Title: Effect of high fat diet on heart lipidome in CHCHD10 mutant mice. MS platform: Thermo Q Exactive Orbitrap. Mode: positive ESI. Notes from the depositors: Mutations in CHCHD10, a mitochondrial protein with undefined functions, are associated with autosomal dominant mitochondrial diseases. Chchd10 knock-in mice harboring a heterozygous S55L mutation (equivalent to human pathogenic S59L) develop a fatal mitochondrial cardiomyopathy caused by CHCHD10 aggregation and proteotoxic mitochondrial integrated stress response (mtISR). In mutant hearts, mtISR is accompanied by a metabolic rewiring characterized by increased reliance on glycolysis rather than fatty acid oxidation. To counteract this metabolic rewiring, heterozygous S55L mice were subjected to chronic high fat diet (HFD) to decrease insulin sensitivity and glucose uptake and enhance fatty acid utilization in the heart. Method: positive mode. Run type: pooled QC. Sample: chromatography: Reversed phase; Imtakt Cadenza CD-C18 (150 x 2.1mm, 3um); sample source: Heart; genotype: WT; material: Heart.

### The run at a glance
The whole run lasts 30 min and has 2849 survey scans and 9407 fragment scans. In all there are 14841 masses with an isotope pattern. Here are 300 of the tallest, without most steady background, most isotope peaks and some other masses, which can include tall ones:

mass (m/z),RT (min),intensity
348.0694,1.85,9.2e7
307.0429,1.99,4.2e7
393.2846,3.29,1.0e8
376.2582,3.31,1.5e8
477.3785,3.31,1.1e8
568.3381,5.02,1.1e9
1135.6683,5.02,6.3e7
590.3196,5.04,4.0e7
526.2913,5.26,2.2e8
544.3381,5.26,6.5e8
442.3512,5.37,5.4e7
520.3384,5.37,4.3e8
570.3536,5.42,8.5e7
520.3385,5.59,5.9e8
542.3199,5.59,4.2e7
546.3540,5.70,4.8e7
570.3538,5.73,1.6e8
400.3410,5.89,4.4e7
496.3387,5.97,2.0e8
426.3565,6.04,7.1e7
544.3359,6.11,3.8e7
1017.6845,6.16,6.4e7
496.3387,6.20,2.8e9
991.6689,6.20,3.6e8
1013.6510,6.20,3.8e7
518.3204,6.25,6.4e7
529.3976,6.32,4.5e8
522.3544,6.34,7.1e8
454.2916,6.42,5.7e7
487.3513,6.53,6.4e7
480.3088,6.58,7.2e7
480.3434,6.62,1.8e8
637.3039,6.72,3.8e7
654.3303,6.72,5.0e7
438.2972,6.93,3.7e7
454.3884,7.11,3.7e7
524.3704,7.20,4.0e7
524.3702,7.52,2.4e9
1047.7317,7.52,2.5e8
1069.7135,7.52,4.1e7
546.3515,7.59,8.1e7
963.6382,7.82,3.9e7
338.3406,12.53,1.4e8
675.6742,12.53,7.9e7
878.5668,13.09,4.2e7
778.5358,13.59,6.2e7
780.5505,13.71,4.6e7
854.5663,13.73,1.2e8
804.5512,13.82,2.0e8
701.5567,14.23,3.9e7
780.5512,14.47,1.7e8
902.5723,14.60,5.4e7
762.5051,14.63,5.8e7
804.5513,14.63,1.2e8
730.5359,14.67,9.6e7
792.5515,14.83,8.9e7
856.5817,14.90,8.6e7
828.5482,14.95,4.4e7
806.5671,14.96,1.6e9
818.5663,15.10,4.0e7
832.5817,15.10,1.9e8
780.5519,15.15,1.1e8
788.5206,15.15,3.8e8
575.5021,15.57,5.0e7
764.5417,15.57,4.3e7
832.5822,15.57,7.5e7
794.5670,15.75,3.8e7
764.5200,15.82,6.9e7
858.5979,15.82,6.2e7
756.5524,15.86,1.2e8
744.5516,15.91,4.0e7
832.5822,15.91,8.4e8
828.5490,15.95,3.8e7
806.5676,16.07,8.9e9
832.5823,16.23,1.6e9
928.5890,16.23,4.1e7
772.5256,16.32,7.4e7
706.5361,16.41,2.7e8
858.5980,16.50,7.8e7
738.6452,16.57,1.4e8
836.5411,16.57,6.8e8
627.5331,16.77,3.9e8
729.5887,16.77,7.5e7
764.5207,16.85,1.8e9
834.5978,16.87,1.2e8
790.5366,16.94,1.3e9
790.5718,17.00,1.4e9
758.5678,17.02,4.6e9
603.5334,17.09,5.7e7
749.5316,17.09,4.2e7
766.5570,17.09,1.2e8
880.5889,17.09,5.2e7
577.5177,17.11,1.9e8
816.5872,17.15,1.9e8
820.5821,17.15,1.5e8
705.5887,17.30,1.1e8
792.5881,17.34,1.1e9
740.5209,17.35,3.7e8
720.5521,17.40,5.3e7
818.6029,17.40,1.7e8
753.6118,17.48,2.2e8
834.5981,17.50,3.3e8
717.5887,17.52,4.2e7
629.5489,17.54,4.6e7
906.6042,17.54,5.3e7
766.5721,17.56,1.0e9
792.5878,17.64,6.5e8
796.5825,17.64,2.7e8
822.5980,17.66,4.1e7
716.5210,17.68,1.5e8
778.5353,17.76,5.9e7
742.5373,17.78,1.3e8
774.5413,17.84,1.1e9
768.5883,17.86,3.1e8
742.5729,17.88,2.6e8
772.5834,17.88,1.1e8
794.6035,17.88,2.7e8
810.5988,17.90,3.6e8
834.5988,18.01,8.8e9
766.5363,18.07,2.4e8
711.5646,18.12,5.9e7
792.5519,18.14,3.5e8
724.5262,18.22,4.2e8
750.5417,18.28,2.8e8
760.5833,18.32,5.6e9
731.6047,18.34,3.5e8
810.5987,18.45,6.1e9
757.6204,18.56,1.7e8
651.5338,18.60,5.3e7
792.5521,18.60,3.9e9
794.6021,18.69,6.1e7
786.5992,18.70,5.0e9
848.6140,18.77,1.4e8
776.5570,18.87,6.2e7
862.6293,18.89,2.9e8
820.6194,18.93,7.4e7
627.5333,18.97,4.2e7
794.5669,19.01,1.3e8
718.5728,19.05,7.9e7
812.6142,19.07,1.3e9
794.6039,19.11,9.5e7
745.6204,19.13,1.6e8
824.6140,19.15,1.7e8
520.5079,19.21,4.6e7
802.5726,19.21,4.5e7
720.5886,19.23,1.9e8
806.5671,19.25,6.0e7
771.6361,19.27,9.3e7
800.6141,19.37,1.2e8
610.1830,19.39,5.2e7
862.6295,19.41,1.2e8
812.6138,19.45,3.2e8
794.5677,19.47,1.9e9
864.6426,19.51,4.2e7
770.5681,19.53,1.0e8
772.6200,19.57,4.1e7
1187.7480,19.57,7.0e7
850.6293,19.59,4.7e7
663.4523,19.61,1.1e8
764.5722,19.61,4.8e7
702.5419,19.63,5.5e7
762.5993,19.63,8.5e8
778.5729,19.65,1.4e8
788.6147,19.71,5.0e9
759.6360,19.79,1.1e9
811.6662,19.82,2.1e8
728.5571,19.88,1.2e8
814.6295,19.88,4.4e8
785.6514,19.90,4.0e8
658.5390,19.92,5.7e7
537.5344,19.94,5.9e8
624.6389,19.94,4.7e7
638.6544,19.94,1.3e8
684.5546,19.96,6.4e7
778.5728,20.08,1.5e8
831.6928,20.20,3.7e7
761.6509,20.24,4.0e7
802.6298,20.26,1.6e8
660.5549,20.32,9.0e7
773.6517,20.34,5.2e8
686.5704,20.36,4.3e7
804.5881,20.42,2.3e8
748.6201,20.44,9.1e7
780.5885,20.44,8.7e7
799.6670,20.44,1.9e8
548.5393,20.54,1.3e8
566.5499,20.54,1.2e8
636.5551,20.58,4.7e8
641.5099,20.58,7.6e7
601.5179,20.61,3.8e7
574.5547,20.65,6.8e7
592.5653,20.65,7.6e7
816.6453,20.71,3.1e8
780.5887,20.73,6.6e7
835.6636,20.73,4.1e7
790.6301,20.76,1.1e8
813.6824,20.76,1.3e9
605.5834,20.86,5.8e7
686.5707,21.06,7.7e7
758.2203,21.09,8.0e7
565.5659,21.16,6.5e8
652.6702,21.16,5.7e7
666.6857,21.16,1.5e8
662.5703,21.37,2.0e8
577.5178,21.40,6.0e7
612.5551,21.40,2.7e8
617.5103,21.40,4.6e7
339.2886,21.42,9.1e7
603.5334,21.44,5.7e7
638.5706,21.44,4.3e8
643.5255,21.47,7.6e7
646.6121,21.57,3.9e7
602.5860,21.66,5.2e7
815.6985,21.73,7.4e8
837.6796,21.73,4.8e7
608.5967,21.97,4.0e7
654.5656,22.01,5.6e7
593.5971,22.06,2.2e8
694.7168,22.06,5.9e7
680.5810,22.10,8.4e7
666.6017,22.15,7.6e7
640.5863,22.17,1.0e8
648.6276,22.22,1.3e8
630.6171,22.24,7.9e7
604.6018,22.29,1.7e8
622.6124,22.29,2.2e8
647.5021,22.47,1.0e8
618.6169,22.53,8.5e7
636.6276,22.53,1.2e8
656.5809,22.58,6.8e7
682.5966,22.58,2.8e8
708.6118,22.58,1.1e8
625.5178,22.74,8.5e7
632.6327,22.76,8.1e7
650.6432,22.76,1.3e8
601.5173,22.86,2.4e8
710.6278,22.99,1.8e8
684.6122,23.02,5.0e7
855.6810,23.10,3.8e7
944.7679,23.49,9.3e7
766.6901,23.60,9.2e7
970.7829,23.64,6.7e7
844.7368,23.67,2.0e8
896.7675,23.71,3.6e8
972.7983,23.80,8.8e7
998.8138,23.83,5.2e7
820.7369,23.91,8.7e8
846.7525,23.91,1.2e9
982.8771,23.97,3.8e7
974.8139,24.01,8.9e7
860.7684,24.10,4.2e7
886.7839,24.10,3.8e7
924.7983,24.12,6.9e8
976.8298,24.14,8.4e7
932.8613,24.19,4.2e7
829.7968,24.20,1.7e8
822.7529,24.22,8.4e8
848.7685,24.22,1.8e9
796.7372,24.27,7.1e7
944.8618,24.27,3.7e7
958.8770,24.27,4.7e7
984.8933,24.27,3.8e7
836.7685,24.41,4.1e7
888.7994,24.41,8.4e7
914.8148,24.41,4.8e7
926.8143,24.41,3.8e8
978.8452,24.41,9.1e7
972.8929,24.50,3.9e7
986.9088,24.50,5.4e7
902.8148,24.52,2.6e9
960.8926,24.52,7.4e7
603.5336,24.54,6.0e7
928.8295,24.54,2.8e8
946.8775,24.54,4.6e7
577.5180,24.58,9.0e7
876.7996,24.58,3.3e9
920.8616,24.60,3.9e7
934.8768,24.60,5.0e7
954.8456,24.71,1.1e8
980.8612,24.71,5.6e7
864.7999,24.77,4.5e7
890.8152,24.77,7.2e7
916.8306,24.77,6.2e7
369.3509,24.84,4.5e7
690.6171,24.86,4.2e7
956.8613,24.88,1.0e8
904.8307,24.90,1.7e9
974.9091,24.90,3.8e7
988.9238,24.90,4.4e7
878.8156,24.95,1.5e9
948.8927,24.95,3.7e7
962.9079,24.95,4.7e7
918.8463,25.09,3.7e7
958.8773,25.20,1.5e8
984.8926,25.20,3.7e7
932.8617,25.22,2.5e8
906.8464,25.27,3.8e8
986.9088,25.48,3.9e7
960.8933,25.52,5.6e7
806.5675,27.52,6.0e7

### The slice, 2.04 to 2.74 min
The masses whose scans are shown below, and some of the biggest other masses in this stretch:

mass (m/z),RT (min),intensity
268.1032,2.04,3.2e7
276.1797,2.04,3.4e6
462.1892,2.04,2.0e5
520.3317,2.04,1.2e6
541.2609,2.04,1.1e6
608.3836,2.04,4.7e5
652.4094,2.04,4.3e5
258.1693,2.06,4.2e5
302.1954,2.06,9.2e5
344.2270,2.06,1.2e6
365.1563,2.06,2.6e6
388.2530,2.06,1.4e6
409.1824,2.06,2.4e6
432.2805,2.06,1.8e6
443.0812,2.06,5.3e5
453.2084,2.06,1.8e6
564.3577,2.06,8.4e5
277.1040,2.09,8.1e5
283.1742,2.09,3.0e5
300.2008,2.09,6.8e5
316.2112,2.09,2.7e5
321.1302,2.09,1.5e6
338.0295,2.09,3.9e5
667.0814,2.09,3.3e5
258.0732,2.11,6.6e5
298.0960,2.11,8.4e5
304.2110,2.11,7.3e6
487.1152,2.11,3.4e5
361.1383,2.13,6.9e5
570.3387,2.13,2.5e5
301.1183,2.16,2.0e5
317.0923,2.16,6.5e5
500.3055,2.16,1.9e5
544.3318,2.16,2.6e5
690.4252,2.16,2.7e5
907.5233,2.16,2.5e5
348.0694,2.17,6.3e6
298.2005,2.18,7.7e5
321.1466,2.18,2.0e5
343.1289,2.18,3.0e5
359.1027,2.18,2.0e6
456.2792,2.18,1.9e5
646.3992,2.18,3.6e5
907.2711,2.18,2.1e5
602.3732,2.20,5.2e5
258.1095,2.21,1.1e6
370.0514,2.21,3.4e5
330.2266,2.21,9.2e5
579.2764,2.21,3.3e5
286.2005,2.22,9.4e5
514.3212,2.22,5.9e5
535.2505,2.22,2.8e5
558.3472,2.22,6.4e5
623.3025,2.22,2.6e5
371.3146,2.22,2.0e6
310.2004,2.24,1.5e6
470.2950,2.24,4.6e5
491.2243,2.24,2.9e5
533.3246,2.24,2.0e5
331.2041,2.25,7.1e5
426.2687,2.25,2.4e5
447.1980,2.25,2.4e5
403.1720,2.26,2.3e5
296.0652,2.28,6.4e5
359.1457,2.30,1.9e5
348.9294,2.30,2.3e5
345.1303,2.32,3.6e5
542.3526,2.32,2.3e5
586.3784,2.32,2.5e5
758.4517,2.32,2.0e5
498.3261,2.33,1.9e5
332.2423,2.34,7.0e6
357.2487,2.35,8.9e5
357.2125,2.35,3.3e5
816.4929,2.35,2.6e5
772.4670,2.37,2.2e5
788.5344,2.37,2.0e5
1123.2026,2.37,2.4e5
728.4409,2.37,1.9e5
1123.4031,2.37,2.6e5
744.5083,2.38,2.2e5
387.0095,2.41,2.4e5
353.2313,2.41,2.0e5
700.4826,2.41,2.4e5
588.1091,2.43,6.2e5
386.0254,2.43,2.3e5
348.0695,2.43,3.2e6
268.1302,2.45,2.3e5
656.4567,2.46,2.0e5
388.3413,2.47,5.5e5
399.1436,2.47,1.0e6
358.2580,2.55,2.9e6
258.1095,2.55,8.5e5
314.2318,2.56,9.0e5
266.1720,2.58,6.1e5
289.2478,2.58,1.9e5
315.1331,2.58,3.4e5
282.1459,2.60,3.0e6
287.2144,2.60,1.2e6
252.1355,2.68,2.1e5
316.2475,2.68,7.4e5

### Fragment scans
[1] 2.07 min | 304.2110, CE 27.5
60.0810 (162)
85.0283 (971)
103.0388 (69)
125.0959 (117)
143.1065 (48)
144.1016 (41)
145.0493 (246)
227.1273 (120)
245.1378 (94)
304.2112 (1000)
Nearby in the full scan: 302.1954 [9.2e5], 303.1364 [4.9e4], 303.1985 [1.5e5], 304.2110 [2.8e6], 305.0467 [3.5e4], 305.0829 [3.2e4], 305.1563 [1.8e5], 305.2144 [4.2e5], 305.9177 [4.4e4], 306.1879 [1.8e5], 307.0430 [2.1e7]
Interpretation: [M+H]+ of CAR 8:0;O, C15H29NO5 (rule-based lipid annotation). The places of the oxygens and of any double bond are not determined.
Peak assignments: 60.0810 = C3H10N+; 85.0283 = C4H5O2+; 103.0388 = C4H7O3+; 125.0959 = C8H13O+; 143.1065 = C8H15O2+; 144.1016 = C7H14NO2+; 145.0493 = C6H9O4+; 227.1273 = C12H19O4+; 245.1378 = C12H21O5+ (C3H9N lost); 304.2112 = C15H30NO5+ (precursor)

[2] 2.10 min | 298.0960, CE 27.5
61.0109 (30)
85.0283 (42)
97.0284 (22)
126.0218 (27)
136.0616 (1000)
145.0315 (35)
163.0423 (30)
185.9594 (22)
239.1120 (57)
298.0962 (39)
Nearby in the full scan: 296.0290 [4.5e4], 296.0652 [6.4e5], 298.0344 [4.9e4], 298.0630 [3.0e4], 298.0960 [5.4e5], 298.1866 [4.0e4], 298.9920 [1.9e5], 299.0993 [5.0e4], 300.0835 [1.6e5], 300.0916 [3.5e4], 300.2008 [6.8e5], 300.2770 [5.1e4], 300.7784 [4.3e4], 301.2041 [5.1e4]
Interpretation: Putatively 5'-methylthioadenosine (C11H15N5O3S, [M+H]+): C1(O)C(O)C(CSC)OC1n1cnc2c(N)ncnc21.
Peak assignments: 61.0109 = C2H5S+; 97.0284 = C5H5O2+; 136.0616 = C5H6N5+ protonated adenine; 145.0315 = C6H9O2S+; 163.0423 = C6H11O3S+ from *C1OC(CSC)C(O)C1O; 298.0962 = C11H16N5O3S+ (precursor)

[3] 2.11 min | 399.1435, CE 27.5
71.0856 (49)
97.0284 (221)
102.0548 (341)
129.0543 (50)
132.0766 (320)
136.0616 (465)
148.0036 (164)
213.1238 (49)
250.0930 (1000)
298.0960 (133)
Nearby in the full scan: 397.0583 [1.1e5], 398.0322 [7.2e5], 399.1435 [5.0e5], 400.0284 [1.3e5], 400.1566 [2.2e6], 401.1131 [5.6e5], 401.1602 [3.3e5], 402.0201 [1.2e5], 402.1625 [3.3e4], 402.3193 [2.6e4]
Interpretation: [M]+ of C15H23N6O5S. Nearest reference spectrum S-adenosyl-L-methionine, C[S+](CCC(N)C(=O)O)CC1OC(n2cnc3c(N)ncnc32)C(O)C1O; the fit is partial, so an isomer is as likely. Compound class: Nucleosides, nucleotides, and analogues / 5-deoxyribonucleosides.
Peak assignments: 97.0284 = C5H5O2+; 102.0548 = C4H8NO2+; 136.0616 = C5H6N5+; 250.0930 = C10H12N5O3+; 298.0960 = C11H16N5O3S+

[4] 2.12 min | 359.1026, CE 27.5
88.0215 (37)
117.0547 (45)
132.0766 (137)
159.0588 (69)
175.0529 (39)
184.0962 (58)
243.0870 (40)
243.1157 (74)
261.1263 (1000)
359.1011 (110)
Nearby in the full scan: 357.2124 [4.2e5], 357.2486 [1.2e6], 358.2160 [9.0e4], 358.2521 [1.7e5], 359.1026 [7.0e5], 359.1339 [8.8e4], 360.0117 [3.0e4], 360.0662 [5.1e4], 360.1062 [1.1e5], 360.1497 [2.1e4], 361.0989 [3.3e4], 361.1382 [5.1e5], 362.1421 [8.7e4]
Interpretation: [M+H]+ of C11H23N2O7PS; best candidate, uncertain: Phosphopantetheine, CC(C)(COP(=O)(O)O)C(O)C(=O)NCCC(=O)NCCS. Class: Organic phosphoric acids and derivatives.
Candidates for C11H23N2O7PS [M+H]+, with the chance of each: Phosphopantetheine, CC(C)(COP(=O)(O)O)C(O)C(=O)NCCC(=O)NCCS, p=0.51; 4'-Phosphopantetheine, CC(C)(COO[PH](=O)O)C(O)C(=O)NCCC(=O)NCCS, p=0.13; something else, p=0.36
Peak assignments: 117.0547 = C5H9O3+; 159.0588 = C6H11N2OS+; 184.0962 = C9H14NO3+; 261.1263 = C11H21N2O3S+ (H3PO4 lost); 359.1011 = C11H24N2O7PS+ (precursor)

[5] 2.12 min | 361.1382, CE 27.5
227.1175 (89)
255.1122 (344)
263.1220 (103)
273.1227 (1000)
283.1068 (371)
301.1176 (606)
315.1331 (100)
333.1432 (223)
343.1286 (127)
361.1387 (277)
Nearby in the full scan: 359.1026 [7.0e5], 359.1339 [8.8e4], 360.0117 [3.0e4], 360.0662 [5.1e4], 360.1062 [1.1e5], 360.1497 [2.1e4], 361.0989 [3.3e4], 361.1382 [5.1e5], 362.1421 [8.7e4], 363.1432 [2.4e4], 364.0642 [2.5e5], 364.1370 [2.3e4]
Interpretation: C18H21N2O6+; most likely C18H20N2O6 as [M+H]+. No structure assigned.
Candidates for C18H20N2O6 [M+H]+, with the chance of each: CC1=C(CCC(=O)O)C(=Cc2[nH]c(C=O)c(C)c2CCC(=O)O)NC1=O (in silico), p=0.09; Cc1c(-c2[nH]c(C=O)c(CCC(=O)O)c2C)[nH]c(C=O)c1CCC(=O)O (in silico), p=0.03; Cc1c(C=O)[nH]c(-c2[nH]c(C=O)c(C)c2CCC(=O)O)c1CCC(=O)O (in silico), p=0.03; something else, p=0.85
Peak assignments: 227.1175 = C14H15N2O+; 255.1122 = C15H15N2O2+; 273.1227 = C15H17N2O3+ (C3H4O3 lost); 283.1068 = C16H15N2O3+ (C2H6O3 lost); 301.1176 = C16H17N2O4+ (C2H4O2 lost); 315.1331 = C17H19N2O4+ (CH2O2 lost); 333.1432 = C17H21N2O5+ (CO lost); 343.1286 = C18H19N2O5+ (H2O lost); 361.1387 = C18H21N2O6+ (precursor)

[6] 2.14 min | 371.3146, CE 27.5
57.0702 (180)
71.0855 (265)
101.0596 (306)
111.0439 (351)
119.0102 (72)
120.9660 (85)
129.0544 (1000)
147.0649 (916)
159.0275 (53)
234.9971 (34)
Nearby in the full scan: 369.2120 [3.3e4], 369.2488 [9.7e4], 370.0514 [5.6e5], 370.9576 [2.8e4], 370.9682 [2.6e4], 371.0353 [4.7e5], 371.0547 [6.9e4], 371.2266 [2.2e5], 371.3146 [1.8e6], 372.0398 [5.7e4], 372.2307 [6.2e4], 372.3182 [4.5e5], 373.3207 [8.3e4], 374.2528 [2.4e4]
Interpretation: Di(2-ethylhexyl) adipate, C22H42O4, [M+H]+, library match (level 2). SMILES CCCCC(CC)COC(=O)CCCCC(=O)OCC(CC)CCCC.
Peak assignments: 57.0702 = C4H9+ from *CCCC; 71.0855 = C5H11+; 101.0596 = C5H9O2+; 111.0439 = C6H7O2+; 129.0544 = C6H9O3+; 147.0649 = C6H11O4+

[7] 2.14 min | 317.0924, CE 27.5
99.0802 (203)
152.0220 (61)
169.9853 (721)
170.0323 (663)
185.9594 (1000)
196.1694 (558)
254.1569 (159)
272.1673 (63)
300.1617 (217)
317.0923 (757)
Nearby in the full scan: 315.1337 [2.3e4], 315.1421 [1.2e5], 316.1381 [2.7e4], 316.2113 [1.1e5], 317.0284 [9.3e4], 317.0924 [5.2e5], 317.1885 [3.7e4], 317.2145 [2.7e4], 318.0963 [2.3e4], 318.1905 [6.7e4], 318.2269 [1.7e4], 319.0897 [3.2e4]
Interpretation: By mass alone: 99.0802 C6H11O+.

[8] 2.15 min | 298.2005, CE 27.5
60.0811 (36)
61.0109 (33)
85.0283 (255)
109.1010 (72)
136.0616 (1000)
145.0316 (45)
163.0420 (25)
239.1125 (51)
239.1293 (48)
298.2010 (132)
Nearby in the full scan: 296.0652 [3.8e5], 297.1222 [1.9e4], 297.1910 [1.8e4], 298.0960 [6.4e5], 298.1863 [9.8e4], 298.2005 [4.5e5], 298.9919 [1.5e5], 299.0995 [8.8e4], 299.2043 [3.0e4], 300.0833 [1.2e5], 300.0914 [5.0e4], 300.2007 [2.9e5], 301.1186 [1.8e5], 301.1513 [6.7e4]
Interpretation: By mass alone: 136.0616 C5H6N5+, 109.1010 C8H13+, 85.0283 C4H5O2+. The spectrum may be mixed.

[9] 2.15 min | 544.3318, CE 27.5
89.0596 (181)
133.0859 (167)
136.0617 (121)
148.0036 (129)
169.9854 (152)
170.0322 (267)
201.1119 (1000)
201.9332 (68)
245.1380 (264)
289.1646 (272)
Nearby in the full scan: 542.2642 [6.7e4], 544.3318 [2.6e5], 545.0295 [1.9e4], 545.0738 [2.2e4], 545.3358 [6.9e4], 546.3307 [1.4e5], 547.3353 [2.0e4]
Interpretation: [M+NH4]+ of C24H46O12; best candidate, uncertain: O=C(CCCCCCC(=O)OCCOCCOCCOCCO)OCCOCCOCCOCCO. A better scan would help confirm this.
Candidates for C24H46O12 [M+NH4]+, with the chance of each: O=C(CCCCCCC(=O)OCCOCCOCCOCCO)OCCOCCOCCOCCO, p=0.56; something else, p=0.44
Peak assignments: 89.0596 = C4H9O2+; 133.0859 = C6H13O3+; 201.1119 = C10H17O4+; 245.1380 = C12H21O5+; 289.1646 = C14H25O6+

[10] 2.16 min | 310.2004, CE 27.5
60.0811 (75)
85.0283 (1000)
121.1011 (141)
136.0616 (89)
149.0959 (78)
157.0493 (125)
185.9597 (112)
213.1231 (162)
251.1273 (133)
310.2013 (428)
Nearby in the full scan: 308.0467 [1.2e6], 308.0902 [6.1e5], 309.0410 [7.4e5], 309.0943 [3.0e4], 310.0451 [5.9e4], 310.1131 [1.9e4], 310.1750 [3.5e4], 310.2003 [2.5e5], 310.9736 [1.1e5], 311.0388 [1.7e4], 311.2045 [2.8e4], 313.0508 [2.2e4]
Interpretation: [M+H]+ of CAR 10:3, C17H27NO4 (rule-based lipid annotation).
Peak assignments: 60.0811 = C3H10N+; 85.0283 = C4H5O2+; 121.1011 = C9H13+; 149.0959 = C10H13O+; 157.0493 = C7H9O4+; 251.1273 = C14H19O4+ (C3H9N lost); 310.2013 = C17H28NO4+ (precursor)

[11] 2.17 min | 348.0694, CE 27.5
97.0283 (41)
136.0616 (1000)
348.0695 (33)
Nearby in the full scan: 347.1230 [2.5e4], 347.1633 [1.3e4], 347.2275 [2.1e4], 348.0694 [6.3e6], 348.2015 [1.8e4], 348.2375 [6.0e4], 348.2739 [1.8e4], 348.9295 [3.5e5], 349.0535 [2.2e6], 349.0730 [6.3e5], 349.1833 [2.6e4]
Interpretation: [M+H]+ of C10H14N5O7P; best candidate, uncertain: adenosine 5'-monophosphate, Nc1ncnc2c1ncn2C1OC(COP(=O)(O)O)C(O)C1O. Class: Purine nucleotides.
Candidates for C10H14N5O7P [M+H]+, with the chance of each: adenosine 5'-monophosphate, Nc1ncnc2c1ncn2C1OC(COP(=O)(O)O)C(O)C1O, p=0.58; 3'-AMP, Nc1ncnc2c1ncn2C1OC(CO)C(OP(=O)(O)O)C1O, p=0.03; something else, p=0.39
Peak assignments: 97.0283 = C5H5O2+; 136.0616 = C5H6N5+; 348.0695 = C10H15N5O7P+ (precursor)

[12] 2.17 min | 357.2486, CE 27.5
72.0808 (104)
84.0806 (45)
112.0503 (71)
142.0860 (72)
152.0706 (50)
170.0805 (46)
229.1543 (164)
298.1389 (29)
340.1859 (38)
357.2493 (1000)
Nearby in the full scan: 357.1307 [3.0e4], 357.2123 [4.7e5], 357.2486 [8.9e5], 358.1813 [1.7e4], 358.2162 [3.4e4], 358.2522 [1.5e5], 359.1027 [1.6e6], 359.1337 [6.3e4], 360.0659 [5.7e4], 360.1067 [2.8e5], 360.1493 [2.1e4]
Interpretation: Best ion formula, uncertain: C17H33N4O4+. The call may need more than this one scan.
Peak assignments: 72.0808 = C4H10N+; 84.0806 = C5H10N+; 112.0503 = C4H6N3O+; 142.0860 = C7H12NO2+; 152.0706 = C8H10NO2+; 170.0805 = C8H12NO3+; 229.1543 = C11H21N2O3+; 357.2493 = C17H33N4O4+ (precursor)

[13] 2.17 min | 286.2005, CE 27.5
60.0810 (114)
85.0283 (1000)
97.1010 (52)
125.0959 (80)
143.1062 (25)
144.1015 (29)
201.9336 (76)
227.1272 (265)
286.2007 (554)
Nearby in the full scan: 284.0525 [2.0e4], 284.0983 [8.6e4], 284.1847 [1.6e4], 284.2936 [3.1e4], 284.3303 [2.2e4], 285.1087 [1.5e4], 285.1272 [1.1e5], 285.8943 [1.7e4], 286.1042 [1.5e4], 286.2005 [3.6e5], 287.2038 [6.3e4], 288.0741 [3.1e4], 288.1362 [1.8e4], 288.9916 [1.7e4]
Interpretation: Composition C15H28NO4+; not identified further. Class: Fatty Acyls.
Peak assignments: 60.0810 = C3H10N+; 85.0283 = C4H5O2+; 97.1010 = C7H13+; 125.0959 = C8H13O+; 227.1272 = C12H19O4+ (C3H9N lost); 286.2007 = C15H28NO4+ (precursor)

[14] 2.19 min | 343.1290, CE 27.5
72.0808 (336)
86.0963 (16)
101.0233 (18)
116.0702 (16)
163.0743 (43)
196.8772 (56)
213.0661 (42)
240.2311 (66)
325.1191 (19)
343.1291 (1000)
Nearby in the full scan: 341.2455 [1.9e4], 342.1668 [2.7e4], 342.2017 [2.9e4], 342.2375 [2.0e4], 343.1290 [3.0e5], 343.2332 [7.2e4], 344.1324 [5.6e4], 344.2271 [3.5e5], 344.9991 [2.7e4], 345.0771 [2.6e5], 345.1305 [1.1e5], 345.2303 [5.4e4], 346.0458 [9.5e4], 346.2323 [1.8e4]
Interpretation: By mass alone: 101.0233 C4H5O3+, 72.0808 C4H10N+.

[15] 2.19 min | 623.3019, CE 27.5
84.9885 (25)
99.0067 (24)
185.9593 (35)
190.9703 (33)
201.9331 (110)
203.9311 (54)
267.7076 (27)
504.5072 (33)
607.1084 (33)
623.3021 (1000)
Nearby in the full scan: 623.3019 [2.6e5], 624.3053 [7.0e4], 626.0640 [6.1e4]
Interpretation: Composition C27H52KO13+; not identified further. This ion alone may not settle the call.

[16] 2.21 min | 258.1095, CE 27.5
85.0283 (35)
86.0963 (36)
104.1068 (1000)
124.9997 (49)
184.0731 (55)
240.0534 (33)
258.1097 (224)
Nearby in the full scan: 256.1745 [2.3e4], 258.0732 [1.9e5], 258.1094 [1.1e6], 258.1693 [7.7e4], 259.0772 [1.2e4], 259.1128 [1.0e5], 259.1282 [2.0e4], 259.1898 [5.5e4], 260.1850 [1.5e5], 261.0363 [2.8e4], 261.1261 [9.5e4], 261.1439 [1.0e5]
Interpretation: [M]+ of Glycero-3-phosphocholine (C8H21NO6P); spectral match. C[N+](C)(C)CCOP(=O)(O)OCC(O)CO. Compound class: Lipids and lipid-like molecules > Glycerophospholipids.
Peak assignments: 86.0963 = C5H12N+; 104.1068 = C5H14NO+; 124.9997 = C2H6O4P+; 258.1097 = C8H21NO6P+ (precursor)

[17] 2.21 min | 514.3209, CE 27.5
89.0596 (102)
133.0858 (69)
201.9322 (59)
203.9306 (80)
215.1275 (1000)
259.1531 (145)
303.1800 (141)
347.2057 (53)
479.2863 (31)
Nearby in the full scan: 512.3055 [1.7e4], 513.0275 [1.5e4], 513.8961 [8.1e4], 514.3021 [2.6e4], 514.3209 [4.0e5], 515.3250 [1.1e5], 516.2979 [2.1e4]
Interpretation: C23H48NO11+; most likely C23H44O11 as [M+NH4]+. No structure assigned.
Candidates for C23H44O11 [M+NH4]+, with the chance of each: O=C(O)CCCCCCCC(=O)OCCOCCOCCOCCOCCOCCOCCO (in silico), p=0.15; O=C(CCCCCCCC(=O)OCCOCCOCCOCCO)OCCOCCOCCO (in silico), p=0.07; something else, p=0.78
Peak assignments: 89.0596 = C4H9O2+; 133.0858 = C6H13O3+; 215.1275 = C11H19O4+; 259.1531 = C13H23O5+

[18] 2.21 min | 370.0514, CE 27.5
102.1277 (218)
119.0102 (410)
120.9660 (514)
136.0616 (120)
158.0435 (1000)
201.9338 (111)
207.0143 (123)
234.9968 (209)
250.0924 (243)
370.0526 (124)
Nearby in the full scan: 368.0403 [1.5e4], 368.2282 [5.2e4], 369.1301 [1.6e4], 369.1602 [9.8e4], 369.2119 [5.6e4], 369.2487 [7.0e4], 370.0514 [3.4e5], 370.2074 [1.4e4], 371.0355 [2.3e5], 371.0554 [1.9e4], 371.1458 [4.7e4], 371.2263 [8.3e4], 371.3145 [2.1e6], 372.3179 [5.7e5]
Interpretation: [M+Na]+ of C10H14N5O7P: adenosine 5'-monophosphate, Nc1ncnc2c1ncn2C1OC(COP(=O)(O)O)C(O)C1O, or an isomer much like it. Class: Purine nucleotides.
Candidates for C10H14N5O7P [M+Na]+, with the chance of each: adenosine 5'-monophosphate, Nc1ncnc2c1ncn2C1OC(COP(=O)(O)O)C(O)C1O, p=0.34; 3'-AMP, Nc1ncnc2c1ncn2C1OC(CO)C(OP(=O)(O)O)C1O, p=0.03; something else, p=0.63
Peak assignments: 119.0102 = C5H4NaO2+; 136.0616 = C5H6N5+; 158.0435 = C5H5N5Na+; 370.0526 = C10H14N5NaO7P+ (precursor)

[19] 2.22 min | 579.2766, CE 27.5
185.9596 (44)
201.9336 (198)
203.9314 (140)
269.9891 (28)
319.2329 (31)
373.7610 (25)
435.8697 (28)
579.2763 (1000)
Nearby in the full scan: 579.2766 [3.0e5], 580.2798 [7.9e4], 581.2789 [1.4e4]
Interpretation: Composition C25H48KO12+; not identified further. This ion alone may not settle the call.

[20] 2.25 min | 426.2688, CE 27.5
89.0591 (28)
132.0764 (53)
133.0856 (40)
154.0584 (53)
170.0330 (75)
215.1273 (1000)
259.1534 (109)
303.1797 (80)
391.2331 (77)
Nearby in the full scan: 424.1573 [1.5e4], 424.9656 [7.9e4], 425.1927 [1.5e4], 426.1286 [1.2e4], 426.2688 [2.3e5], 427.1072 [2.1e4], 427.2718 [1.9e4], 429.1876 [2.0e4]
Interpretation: C19H40NO9+; most likely C19H36O9 as [M+NH4]+. No structure assigned.
Candidates for C19H36O9 [M+NH4]+, with the chance of each: O=C(O)CCCCCCCC(=O)OCCOCCOCCOCCOCCO (in silico), p=0.16; something else, p=0.84
Peak assignments: 215.1273 = C11H19O4+; 391.2331 = C19H35O8+ (H2O + NH3 lost)

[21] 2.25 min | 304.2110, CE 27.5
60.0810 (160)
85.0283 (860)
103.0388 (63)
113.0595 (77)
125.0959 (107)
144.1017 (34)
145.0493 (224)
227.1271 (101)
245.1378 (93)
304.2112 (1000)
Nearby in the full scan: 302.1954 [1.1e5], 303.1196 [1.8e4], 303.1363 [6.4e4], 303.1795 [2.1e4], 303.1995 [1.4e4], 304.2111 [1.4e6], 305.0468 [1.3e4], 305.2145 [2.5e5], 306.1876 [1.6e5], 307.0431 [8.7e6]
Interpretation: acylcarnitine; CAR 8:0;O; C15H29NO5; [M+H]+.
Peak assignments: 60.0810 = C3H10N+; 85.0283 = C4H5O2+; 103.0388 = C4H7O3+; 113.0595 = C6H9O2+; 125.0959 = C8H13O+; 145.0493 = C6H9O4+; 227.1271 = C12H19O4+; 245.1378 = C12H21O5+ (C3H9N lost); 304.2112 = C15H30NO5+ (precursor)

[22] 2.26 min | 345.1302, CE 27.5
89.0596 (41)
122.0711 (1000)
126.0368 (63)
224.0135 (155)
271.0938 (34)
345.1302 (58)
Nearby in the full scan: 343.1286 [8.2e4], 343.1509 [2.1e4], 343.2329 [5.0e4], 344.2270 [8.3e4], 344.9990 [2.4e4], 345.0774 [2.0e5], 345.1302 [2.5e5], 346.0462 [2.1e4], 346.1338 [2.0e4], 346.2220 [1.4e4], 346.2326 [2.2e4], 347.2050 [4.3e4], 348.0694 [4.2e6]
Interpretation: By mass alone: 122.0711 C6H8N3+. Ranked ion formulas (unconfirmed): C15H17N6O4+ 0.31.

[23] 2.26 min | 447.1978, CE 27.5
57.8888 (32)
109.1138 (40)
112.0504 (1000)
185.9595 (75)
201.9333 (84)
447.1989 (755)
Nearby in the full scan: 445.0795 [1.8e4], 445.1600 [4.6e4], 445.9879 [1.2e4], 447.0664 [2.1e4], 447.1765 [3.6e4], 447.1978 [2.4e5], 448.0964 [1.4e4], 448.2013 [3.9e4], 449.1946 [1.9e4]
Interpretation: Comes out with scan 20, and the two masses fit one molecule, C19H36O9, as [M+NH4]+ there and [M+K]+ here. The ion is then C19H36KO9+.

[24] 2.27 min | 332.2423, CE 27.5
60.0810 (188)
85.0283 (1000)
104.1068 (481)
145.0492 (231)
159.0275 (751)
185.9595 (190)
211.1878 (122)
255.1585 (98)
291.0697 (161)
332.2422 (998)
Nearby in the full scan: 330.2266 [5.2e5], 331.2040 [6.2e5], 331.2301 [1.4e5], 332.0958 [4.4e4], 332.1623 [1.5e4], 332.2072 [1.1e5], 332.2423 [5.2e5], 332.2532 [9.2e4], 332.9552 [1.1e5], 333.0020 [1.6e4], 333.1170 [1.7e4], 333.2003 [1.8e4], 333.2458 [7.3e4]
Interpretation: CAR 10:0;O, C17H33NO5, [M+H]+; acylcarnitine by its class-specific fragments.
Peak assignments: 60.0810 = C3H10N+; 85.0283 = C4H5O2+; 104.1068 = C5H14NO+; 145.0492 = C6H9O4+; 255.1585 = C14H23O4+; 332.2422 = C17H34NO5+ (precursor)

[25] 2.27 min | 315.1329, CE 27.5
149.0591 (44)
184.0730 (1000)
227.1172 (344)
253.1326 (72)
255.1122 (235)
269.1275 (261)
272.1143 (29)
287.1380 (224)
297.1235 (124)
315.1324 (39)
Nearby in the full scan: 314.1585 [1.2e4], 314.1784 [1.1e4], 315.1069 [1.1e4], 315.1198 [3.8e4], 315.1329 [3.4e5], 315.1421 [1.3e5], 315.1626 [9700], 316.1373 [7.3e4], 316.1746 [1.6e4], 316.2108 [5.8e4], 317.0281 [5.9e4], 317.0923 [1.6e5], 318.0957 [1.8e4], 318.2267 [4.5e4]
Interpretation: Formula only (level 4): C17H18N2O4, [M+H]+.
Peak assignments: 149.0591 = C9H9O2+; 227.1172 = C14H15N2O+ (C3H4O3 lost); 253.1326 = C16H17N2O+ (CH2O3 lost); 255.1122 = C15H15N2O2+ (C2H4O2 lost); 269.1275 = C16H17N2O2+ (CH2O2 lost); 287.1380 = C16H19N2O3+ (CO lost); 297.1235 = C17H17N2O3+ (H2O lost); 315.1324 = C17H19N2O4+ (precursor)

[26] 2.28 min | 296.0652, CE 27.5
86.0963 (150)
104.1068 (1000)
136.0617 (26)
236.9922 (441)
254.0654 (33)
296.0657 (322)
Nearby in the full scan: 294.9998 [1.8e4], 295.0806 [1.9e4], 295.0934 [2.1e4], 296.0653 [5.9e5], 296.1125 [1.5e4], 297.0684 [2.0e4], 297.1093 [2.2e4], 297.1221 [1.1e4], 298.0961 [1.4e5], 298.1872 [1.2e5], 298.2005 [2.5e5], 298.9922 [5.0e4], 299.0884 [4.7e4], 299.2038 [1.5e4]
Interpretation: [M+K]+ of C8H20NO6P, probably Glycero-3-phosphocholine, C[N+](C)(C)CCOP(=O)([O-])OCC(O)CO. Class: Glycerophospholipids.
Candidates for C8H20NO6P [M+K]+, with the chance of each: Glycero-3-phosphocholine, C[N+](C)(C)CCOP(=O)([O-])OCC(O)CO, p=0.87; something else, p=0.13
Peak assignments: 86.0963 = C5H12N+; 104.1068 = C5H14NO+ choline; 236.9922 = C5H11KO6P+ from *CCOP(=O)([O-])OCC(O)CO; 296.0657 = C8H20KNO6P+ (precursor)

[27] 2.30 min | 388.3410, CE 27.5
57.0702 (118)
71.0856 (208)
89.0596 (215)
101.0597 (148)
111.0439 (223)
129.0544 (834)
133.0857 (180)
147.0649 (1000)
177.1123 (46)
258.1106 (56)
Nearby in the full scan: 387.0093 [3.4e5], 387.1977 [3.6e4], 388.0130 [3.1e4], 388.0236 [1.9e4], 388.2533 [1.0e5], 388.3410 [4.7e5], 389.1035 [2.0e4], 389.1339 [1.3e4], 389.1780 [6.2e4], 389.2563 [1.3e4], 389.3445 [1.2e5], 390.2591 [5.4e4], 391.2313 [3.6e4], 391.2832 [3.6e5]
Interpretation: [M+NH4]+ of C22H42O4: Di(2-ethylhexyl) adipate, CCCCC(CC)COC(=O)CCCCC(=O)OCC(CC)CCCC, or an isomer much like it. Class: Fatty Acyls.
Candidates for C22H42O4 [M+NH4]+, with the chance of each: Di(2-ethylhexyl) adipate, CCCCC(CC)COC(=O)CCCCC(=O)OCC(CC)CCCC, p=0.46; something else, p=0.54
Peak assignments: 57.0702 = C4H9+; 71.0856 = C5H11+; 101.0597 = C5H9O2+; 111.0439 = C6H7O2+; 129.0544 = C6H9O3+; 147.0649 = C6H11O4+

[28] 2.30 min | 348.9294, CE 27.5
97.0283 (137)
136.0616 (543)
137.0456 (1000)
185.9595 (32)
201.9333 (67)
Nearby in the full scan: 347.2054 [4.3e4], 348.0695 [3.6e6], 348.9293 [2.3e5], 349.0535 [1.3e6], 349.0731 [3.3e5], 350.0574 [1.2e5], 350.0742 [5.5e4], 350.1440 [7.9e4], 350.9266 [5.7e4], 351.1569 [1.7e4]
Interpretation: By mass alone: 137.0456 C5H5N4O+, 136.0616 C5H6N5+, 97.0283 C5H5O2+. The spectrum may be mixed.

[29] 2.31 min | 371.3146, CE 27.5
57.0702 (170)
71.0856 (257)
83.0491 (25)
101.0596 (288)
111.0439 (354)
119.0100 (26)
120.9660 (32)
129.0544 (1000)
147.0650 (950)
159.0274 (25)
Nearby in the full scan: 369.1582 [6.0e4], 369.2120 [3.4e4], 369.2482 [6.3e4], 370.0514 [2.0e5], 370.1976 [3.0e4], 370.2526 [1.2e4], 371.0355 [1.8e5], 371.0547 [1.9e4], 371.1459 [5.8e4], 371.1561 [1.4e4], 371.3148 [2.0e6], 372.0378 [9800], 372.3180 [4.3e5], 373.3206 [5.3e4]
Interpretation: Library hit: Di(2-ethylhexyl) adipate; C22H42O4; [M+H]+; CCCCC(CC)COC(=O)CCCCC(=O)OCC(CC)CCCC. Belongs to Lipids and lipid-like molecules / Fatty Acyls.
Peak assignments: 57.0702 = C4H9+ from *CCCC; 71.0856 = C5H11+; 101.0596 = C5H9O2+; 111.0439 = C6H7O2+; 129.0544 = C6H9O3+; 147.0650 = C6H11O4+

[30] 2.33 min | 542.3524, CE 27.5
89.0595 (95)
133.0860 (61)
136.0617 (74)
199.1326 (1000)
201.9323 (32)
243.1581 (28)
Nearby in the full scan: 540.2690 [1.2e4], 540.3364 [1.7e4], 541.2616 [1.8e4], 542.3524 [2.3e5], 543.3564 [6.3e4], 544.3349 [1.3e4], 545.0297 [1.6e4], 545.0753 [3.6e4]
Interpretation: C25H52NO11+; most likely C25H48O11 as [M+NH4]+. No structure assigned.
Peak assignments: 89.0595 = C4H9O2+; 133.0860 = C6H13O3+; 199.1326 = C11H19O3+

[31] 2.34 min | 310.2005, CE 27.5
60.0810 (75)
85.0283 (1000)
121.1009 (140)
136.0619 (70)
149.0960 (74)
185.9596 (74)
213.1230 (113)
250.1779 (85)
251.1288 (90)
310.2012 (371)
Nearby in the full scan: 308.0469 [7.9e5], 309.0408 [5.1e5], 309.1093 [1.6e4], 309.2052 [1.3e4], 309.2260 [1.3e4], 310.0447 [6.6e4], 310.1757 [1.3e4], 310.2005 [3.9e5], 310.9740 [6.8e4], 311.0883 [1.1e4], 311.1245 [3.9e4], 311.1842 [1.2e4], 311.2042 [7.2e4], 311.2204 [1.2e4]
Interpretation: [M+H]+ of CAR 10:3, C17H27NO4 (rule-based lipid annotation). Double-bond position and branching are not determined.
Peak assignments: 60.0810 = C3H10N+; 85.0283 = C4H5O2+; 121.1009 = C9H13+; 149.0960 = C10H13O+; 310.2012 = C17H28NO4+ (precursor)

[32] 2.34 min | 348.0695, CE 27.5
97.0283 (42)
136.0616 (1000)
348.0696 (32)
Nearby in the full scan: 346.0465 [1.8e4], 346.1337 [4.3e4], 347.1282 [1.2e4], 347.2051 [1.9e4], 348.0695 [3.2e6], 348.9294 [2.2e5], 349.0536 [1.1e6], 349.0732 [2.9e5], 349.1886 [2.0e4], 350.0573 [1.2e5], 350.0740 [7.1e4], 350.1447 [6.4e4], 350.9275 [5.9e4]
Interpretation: Tentatively adenosine 5'-monophosphate, Nc1ncnc2c1ncn2C1OC(COP(=O)(O)O)C(O)C1O or a related isomer (C10H14N5O7P, [M+H]+).
Candidates for C10H14N5O7P [M+H]+, with the chance of each: adenosine 5'-monophosphate, Nc1ncnc2c1ncn2C1OC(COP(=O)(O)O)C(O)C1O, p=0.47; 2'-Adenylic acid, Nc1ncnc2c1ncn2C1OC(CO)C(O)C1OP(=O)(O)O, p=0.08; 3'-AMP, Nc1ncnc2c1ncn2C1OC(CO)C(OP(=O)(O)O)C1O, p=0.04; Alpha-adenosine monophosphate, Nc1ncnc2ncn(C3OC(COP(=O)(O)O)C(O)C3O)c12, p=0.04; something else, p=0.37
Peak assignments: 97.0283 = C5H5O2+; 136.0616 = C5H6N5+; 348.0696 = C10H15N5O7P+ (precursor)

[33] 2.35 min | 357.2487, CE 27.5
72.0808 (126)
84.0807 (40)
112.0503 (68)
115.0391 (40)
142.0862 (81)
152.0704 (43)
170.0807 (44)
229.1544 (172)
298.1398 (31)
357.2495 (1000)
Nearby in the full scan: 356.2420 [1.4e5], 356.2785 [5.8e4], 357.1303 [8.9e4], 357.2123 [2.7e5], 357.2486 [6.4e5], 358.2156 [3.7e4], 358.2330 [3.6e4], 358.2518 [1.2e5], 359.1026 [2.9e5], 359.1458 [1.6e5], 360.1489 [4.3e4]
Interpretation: Best ion formula, uncertain: C17H33N4O4+. The call may need more than this one scan.
Peak assignments: 72.0808 = C4H10N+; 84.0807 = C5H10N+; 112.0503 = C4H6N3O+; 115.0391 = C5H7O3+; 142.0862 = C7H12NO2+; 152.0704 = C8H10NO2+; 170.0807 = C8H12NO3+; 229.1544 = C11H21N2O3+; 357.2495 = C17H33N4O4+ (precursor)

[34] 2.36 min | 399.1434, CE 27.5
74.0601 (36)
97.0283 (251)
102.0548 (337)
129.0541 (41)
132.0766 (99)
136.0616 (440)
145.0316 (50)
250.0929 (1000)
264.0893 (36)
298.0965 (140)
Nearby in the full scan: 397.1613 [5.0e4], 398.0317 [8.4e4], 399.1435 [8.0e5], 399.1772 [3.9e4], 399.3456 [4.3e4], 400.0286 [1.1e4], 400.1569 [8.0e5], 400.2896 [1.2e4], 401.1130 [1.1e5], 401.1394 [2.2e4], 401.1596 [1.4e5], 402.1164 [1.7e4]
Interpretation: [M]+ of S-adenosyl-L-methionine (C15H23N6O5S); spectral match. n1cnc(N)c2ncn(C3OC(C[S+](C)CCC(N)C(=O)O)C(O)C3O)c12. Compound class: Nucleosides, nucleotides, and analogues / 5-deoxyribonucleosides.
Peak assignments: 97.0283 = C5H5O2+; 102.0548 = C4H8NO2+ from *CCC(N)C(=O)O; 136.0616 = C5H6N5+ protonated adenine; 145.0316 = C6H9O2S+; 250.0929 = C10H12N5O3+ from *CC1OC(n2cnc3c(N)ncnc32)C(O)C1O; 264.0893 = C10H18NO5S+; 298.0965 = C11H16N5O3S+

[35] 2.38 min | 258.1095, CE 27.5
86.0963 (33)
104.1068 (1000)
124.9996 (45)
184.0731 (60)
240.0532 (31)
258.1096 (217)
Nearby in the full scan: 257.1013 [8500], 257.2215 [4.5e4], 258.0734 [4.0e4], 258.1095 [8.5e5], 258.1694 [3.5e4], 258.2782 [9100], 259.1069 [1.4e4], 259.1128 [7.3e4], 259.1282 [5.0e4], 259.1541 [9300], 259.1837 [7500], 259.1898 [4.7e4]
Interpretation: [M]+, C8H21NO6P, C[N+](C)(C)CCOP(=O)(O)OCC(O)CO, Glycero-3-phosphocholine [level 2]. Belongs to Lipids and lipid-like molecules > Glycerophospholipids.
Peak assignments: 86.0963 = C5H12N+; 104.1068 = C5H14NO+; 124.9996 = C2H6O4P+; 258.1096 = C8H21NO6P+ (precursor)

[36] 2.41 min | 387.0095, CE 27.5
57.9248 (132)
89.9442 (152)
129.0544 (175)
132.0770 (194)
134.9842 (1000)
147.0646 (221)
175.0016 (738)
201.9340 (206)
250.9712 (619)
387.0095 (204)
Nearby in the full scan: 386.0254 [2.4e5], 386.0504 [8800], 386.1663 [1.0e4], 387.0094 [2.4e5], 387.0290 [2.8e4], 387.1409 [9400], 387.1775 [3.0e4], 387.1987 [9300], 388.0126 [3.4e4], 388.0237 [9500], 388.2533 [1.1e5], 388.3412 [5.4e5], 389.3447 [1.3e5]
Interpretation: [M+K]+ of C10H13N4O8P; best candidate, uncertain: Inosine-5'-monophosphate, O=c1nc[nH]c2c1ncn2C1OC(COP(=O)(O)O)C(O)C1O. Class: Purine nucleotides.
Candidates for C10H13N4O8P [M+K]+, with the chance of each: Inosine-5'-monophosphate, O=c1nc[nH]c2c1ncn2C1OC(COP(=O)(O)O)C(O)C1O, p=0.64; something else, p=0.36
Peak assignments: 132.0770 = C4H10N3O2+; 147.0646 = C6H11O4+; 250.9712 = C5H9KO7P+; 387.0095 = C10H13KN4O8P+ (precursor)

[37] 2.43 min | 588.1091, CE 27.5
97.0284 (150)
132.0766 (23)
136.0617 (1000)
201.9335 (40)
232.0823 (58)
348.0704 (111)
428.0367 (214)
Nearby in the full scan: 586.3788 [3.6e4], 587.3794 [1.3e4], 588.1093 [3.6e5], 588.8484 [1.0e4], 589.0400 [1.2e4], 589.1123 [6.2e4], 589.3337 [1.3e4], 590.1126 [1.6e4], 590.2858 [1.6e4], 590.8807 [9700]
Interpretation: Likely CCOC1OC(COP(=O)(O)OP(=O)(O)OCC2OC(n3cnc4c(N)ncnc43)C(O)C2O)C(O)C1O or a close isomer (C17H27N5O14P2, [M+H]+). Class: Purine nucleotides.
Peak assignments: 97.0284 = C5H5O2+; 136.0617 = C5H6N5+; 232.0823 = C10H10N5O2+

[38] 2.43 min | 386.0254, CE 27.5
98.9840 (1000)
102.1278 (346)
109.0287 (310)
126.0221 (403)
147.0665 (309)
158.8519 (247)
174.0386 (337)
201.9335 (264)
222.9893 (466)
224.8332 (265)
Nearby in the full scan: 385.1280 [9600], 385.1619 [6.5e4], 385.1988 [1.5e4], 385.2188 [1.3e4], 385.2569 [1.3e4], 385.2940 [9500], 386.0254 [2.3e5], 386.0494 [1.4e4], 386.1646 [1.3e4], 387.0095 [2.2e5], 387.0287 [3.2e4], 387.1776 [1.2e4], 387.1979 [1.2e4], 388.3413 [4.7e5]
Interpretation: Best ion formula, uncertain: C10H14KN5O7P+. This ion alone may not settle the call.
Peak assignments: 109.0287 = C6H5O2+; 147.0665 = C7H7N4+

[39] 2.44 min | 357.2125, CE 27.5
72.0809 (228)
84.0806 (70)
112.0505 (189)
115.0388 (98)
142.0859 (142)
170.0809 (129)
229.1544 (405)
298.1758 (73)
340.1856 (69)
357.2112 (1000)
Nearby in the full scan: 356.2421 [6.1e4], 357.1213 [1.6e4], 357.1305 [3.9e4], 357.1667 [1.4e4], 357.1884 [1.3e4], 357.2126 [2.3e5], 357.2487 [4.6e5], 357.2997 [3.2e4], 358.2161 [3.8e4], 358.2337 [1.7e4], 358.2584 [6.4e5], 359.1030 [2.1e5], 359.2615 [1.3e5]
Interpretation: Best ion formula, uncertain: C16H29N4O5+. The spectrum may be mixed.
Peak assignments: 72.0809 = C4H10N+; 84.0806 = C5H10N+; 112.0505 = C4H6N3O+; 115.0388 = C5H7O3+; 142.0859 = C7H12NO2+; 170.0809 = C8H12NO3+; 229.1544 = C11H21N2O3+; 298.1758 = C14H24N3O4+ (C2H5NO lost); 340.1856 = C16H26N3O5+ (NH3 lost); 357.2112 = C16H29N4O5+ (precursor)

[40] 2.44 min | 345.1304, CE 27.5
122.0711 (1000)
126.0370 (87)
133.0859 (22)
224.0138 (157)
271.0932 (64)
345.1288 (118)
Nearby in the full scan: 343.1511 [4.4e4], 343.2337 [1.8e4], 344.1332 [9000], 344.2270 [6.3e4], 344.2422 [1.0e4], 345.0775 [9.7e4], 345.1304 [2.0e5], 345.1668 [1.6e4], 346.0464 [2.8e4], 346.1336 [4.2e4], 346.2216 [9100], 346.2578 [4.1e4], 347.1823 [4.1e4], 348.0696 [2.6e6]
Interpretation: By mass alone: 122.0711 C6H8N3+. Ranked ion formulas (unconfirmed): C15H17N6O4+ 0.13.

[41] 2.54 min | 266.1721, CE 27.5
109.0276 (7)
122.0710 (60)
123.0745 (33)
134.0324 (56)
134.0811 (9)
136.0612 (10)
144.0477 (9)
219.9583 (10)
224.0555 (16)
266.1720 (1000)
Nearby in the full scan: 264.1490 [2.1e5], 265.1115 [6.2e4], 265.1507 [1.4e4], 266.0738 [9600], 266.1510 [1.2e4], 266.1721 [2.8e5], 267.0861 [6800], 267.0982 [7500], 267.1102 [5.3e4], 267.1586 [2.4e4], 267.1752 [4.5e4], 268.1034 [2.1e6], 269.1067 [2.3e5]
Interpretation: By mass alone: 134.0811 C5H12NO3+.

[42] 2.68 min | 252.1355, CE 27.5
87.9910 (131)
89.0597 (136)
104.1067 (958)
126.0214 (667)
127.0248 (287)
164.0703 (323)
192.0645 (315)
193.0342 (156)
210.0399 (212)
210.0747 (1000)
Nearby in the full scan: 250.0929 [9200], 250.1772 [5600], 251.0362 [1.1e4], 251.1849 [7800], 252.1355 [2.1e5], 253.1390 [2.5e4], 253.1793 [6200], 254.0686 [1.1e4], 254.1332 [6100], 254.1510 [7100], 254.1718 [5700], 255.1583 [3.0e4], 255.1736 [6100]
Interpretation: By mass alone: 104.1067 C5H14NO+, 89.0597 C4H9O2+.

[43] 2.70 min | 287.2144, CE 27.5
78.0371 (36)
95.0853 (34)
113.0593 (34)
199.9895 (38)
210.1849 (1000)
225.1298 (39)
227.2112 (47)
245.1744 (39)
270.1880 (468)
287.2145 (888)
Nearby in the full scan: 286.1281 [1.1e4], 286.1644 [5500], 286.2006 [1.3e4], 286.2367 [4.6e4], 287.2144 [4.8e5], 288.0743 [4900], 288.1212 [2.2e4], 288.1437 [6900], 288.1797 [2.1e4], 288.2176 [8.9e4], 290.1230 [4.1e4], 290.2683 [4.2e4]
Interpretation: Best ion formula, uncertain: C15H31N2OS+.
Peak assignments: 210.1849 = C13H24NO+ (C2H7NS lost); 227.2112 = C13H27N2O+ (C2H4S lost); 270.1880 = C15H28NOS+ (NH3 lost); 287.2145 = C15H31N2OS+ (precursor)

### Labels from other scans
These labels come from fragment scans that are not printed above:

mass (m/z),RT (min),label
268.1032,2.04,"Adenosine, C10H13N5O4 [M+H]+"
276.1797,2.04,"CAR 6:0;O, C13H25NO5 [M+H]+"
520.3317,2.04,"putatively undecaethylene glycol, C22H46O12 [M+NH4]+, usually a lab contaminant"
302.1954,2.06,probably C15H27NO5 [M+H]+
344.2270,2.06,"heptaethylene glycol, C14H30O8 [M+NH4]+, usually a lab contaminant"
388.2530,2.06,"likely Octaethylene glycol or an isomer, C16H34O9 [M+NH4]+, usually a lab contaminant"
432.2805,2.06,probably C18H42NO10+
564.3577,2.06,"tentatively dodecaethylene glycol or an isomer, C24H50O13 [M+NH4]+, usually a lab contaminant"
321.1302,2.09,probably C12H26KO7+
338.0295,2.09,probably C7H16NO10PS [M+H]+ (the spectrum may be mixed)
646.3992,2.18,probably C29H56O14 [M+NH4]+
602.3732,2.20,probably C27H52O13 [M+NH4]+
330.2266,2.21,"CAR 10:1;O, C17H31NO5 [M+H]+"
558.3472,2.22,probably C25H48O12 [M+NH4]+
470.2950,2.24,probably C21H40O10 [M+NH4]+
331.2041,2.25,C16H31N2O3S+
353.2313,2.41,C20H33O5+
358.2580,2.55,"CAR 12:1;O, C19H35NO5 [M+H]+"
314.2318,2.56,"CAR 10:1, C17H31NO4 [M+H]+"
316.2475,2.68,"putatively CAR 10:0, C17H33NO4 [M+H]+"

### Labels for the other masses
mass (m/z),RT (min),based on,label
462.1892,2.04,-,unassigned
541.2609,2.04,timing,"probably [M+K]+ of the molecule that gives 520.3317 (putatively undecaethylene glycol), usually a lab contaminant"
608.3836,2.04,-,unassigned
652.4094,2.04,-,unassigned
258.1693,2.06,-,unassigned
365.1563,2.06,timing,"probably [M+K]+ of the molecule that gives 344.2270 (heptaethylene glycol), usually a lab contaminant"
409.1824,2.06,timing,"probably [M+K]+ of the molecule that gives 388.2530 (likely Octaethylene glycol or an isomer), usually a lab contaminant"
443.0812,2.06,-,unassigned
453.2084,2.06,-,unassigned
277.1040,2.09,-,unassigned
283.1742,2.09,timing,probably [M+H]+ of the molecule that gives 321.1302 (C12H26O7)
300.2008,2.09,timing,probably [M+NH4]+ of the molecule that gives 321.1302 (C12H26O7)
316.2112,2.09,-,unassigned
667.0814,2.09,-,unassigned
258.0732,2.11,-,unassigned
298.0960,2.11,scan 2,"putatively 5'-methylthioadenosine, C11H15N5O3S [M+H]+"
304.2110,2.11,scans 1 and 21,"CAR 8:0;O, C15H29NO5 [M+H]+"
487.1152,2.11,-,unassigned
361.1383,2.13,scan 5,probably C18H20N2O6 [M+H]+
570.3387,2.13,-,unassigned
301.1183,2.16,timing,probably an in-source fragment of the molecule that gives 361.1383 (C18H20N2O6)
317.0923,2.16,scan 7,unassigned
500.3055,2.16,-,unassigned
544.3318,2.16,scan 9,"tentatively O=C(CCCCCCC(=O)OCCOCCOCCOCCO)OCCOCCOCCOCCO, C24H46O12 [M+NH4]+, usually a lab contaminant"
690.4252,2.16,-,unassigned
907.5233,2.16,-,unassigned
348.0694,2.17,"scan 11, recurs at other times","tentatively adenosine 5'-monophosphate, C10H14N5O7P [M+H]+ (perhaps background, or a peak's tail)"
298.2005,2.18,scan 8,unassigned
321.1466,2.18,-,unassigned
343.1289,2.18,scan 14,unassigned
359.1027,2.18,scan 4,"tentatively Phosphopantetheine, C11H23N2O7PS [M+H]+"
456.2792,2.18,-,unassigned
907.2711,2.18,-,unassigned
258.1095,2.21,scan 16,"putatively Glycero-3-phosphocholine, C8H21NO6P [M]+"
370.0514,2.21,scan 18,"adenosine 5'-monophosphate or an isomer, C10H14N5O7P [M+Na]+"
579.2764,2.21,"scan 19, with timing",probably [M+K]+ of the molecule that gives 558.3472 (C25H48O12)
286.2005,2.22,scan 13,C15H28NO4+
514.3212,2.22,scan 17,probably C23H44O11 [M+NH4]+
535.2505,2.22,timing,probably [M+K]+ of the molecule that gives 514.3212 (C23H44O11)
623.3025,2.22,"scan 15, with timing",probably [M+K]+ of the molecule that gives 602.3732 (C27H52O13)
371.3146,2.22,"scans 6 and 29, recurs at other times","putatively Di(2-ethylhexyl) adipate, C22H42O4 [M+H]+, usually a lab contaminant (perhaps background, or a peak's tail)"
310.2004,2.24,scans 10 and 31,"CAR 10:3, C17H27NO4 [M+H]+"
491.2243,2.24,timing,probably [M+K]+ of the molecule that gives 470.2950 (C21H40O10)
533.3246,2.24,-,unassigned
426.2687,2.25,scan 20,probably C19H36O9 [M+NH4]+
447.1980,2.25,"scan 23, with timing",probably [M+K]+ of the molecule that gives 426.2687 (C19H36O9)
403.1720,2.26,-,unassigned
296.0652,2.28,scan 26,"likely Glycero-3-phosphocholine, C8H20NO6P [M+K]+"
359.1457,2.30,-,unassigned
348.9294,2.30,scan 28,unassigned
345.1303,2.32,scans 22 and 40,unassigned
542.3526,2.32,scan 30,probably C25H48O11 [M+NH4]+
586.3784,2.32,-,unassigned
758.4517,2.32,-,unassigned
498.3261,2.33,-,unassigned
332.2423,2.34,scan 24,"CAR 10:0;O, C17H33NO5 [M+H]+"
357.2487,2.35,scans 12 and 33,tentatively C17H33N4O4+
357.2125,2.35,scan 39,tentatively C16H29N4O5+ (the spectrum may be mixed)
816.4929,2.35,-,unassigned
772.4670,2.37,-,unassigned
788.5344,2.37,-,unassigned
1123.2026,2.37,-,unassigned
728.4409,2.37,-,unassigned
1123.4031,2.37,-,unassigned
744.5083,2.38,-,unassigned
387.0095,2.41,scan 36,"tentatively Inosine-5'-monophosphate, C10H13N4O8P [M+K]+"
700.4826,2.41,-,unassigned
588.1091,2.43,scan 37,"likely CCOC1OC(COP(=O)(O)OP(=O)(O)OCC2OC(n3cnc4c(N)ncnc43)C(O)C2O)C(O)C1O or an isomer, C17H27N5O14P2 [M+H]+"
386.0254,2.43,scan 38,tentatively C10H14KN5O7P+
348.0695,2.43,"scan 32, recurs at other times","tentatively adenosine 5'-monophosphate or an isomer, C10H14N5O7P [M+H]+ (perhaps background, or a peak's tail)"
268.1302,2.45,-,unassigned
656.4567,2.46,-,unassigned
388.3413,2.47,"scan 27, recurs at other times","Di(2-ethylhexyl) adipate or an isomer, C22H42O4 [M+NH4]+, usually a lab contaminant (perhaps background, or a peak's tail)"
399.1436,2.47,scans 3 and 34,"putatively S-adenosyl-L-methionine, C15H23N6O5S [M]+"
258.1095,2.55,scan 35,"putatively Glycero-3-phosphocholine, C8H21NO6P [M]+"
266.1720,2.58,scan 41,unassigned
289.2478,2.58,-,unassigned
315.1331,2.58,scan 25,probably C17H18N2O4 [M+H]+
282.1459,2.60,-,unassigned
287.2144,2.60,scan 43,tentatively C15H31N2OS+
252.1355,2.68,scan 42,unassigned

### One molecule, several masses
- At 2.04 min, 2 masses probably come from one molecule, putatively undecaethylene glycol (C22H46O12), usually a lab contaminant: 520.3317 [M+NH4]+ and 541.2609 [M+K]+.
- At 2.06 min, 2 masses probably come from one molecule, likely Octaethylene glycol or an isomer (C16H34O9), usually a lab contaminant: 388.2530 [M+NH4]+ and 409.1824 [M+K]+.
- At 2.06 min, 2 masses probably come from one molecule, heptaethylene glycol (C14H30O8), usually a lab contaminant: 344.2270 [M+NH4]+ and 365.1563 [M+K]+.
- At 2.09 min, 3 masses probably come from one molecule, C12H26O7: 321.1302 [M+K]+, 283.1742 [M+H]+ and 300.2008 [M+NH4]+.
- At 2.13 min, 2 masses probably come from one molecule, C18H20N2O6: 361.1383 [M+H]+ and 301.1183 fragment.
- At 2.20 min, 2 masses probably come from one molecule, C27H52O13: 602.3732 [M+NH4]+ and 623.3025 [M+K]+.
- At 2.22 min, 2 masses probably come from one molecule, C23H44O11: 514.3212 [M+NH4]+ and 535.2505 [M+K]+.
- At 2.22 min, 2 masses probably come from one molecule, C25H48O12: 558.3472 [M+NH4]+ and 579.2764 [M+K]+.
- At 2.24 min, 2 masses probably come from one molecule, C21H40O10: 470.2950 [M+NH4]+ and 491.2243 [M+K]+.
- At 2.25 min, 2 masses probably come from one molecule, C19H36O9: 426.2687 [M+NH4]+ and 447.1980 [M+K]+.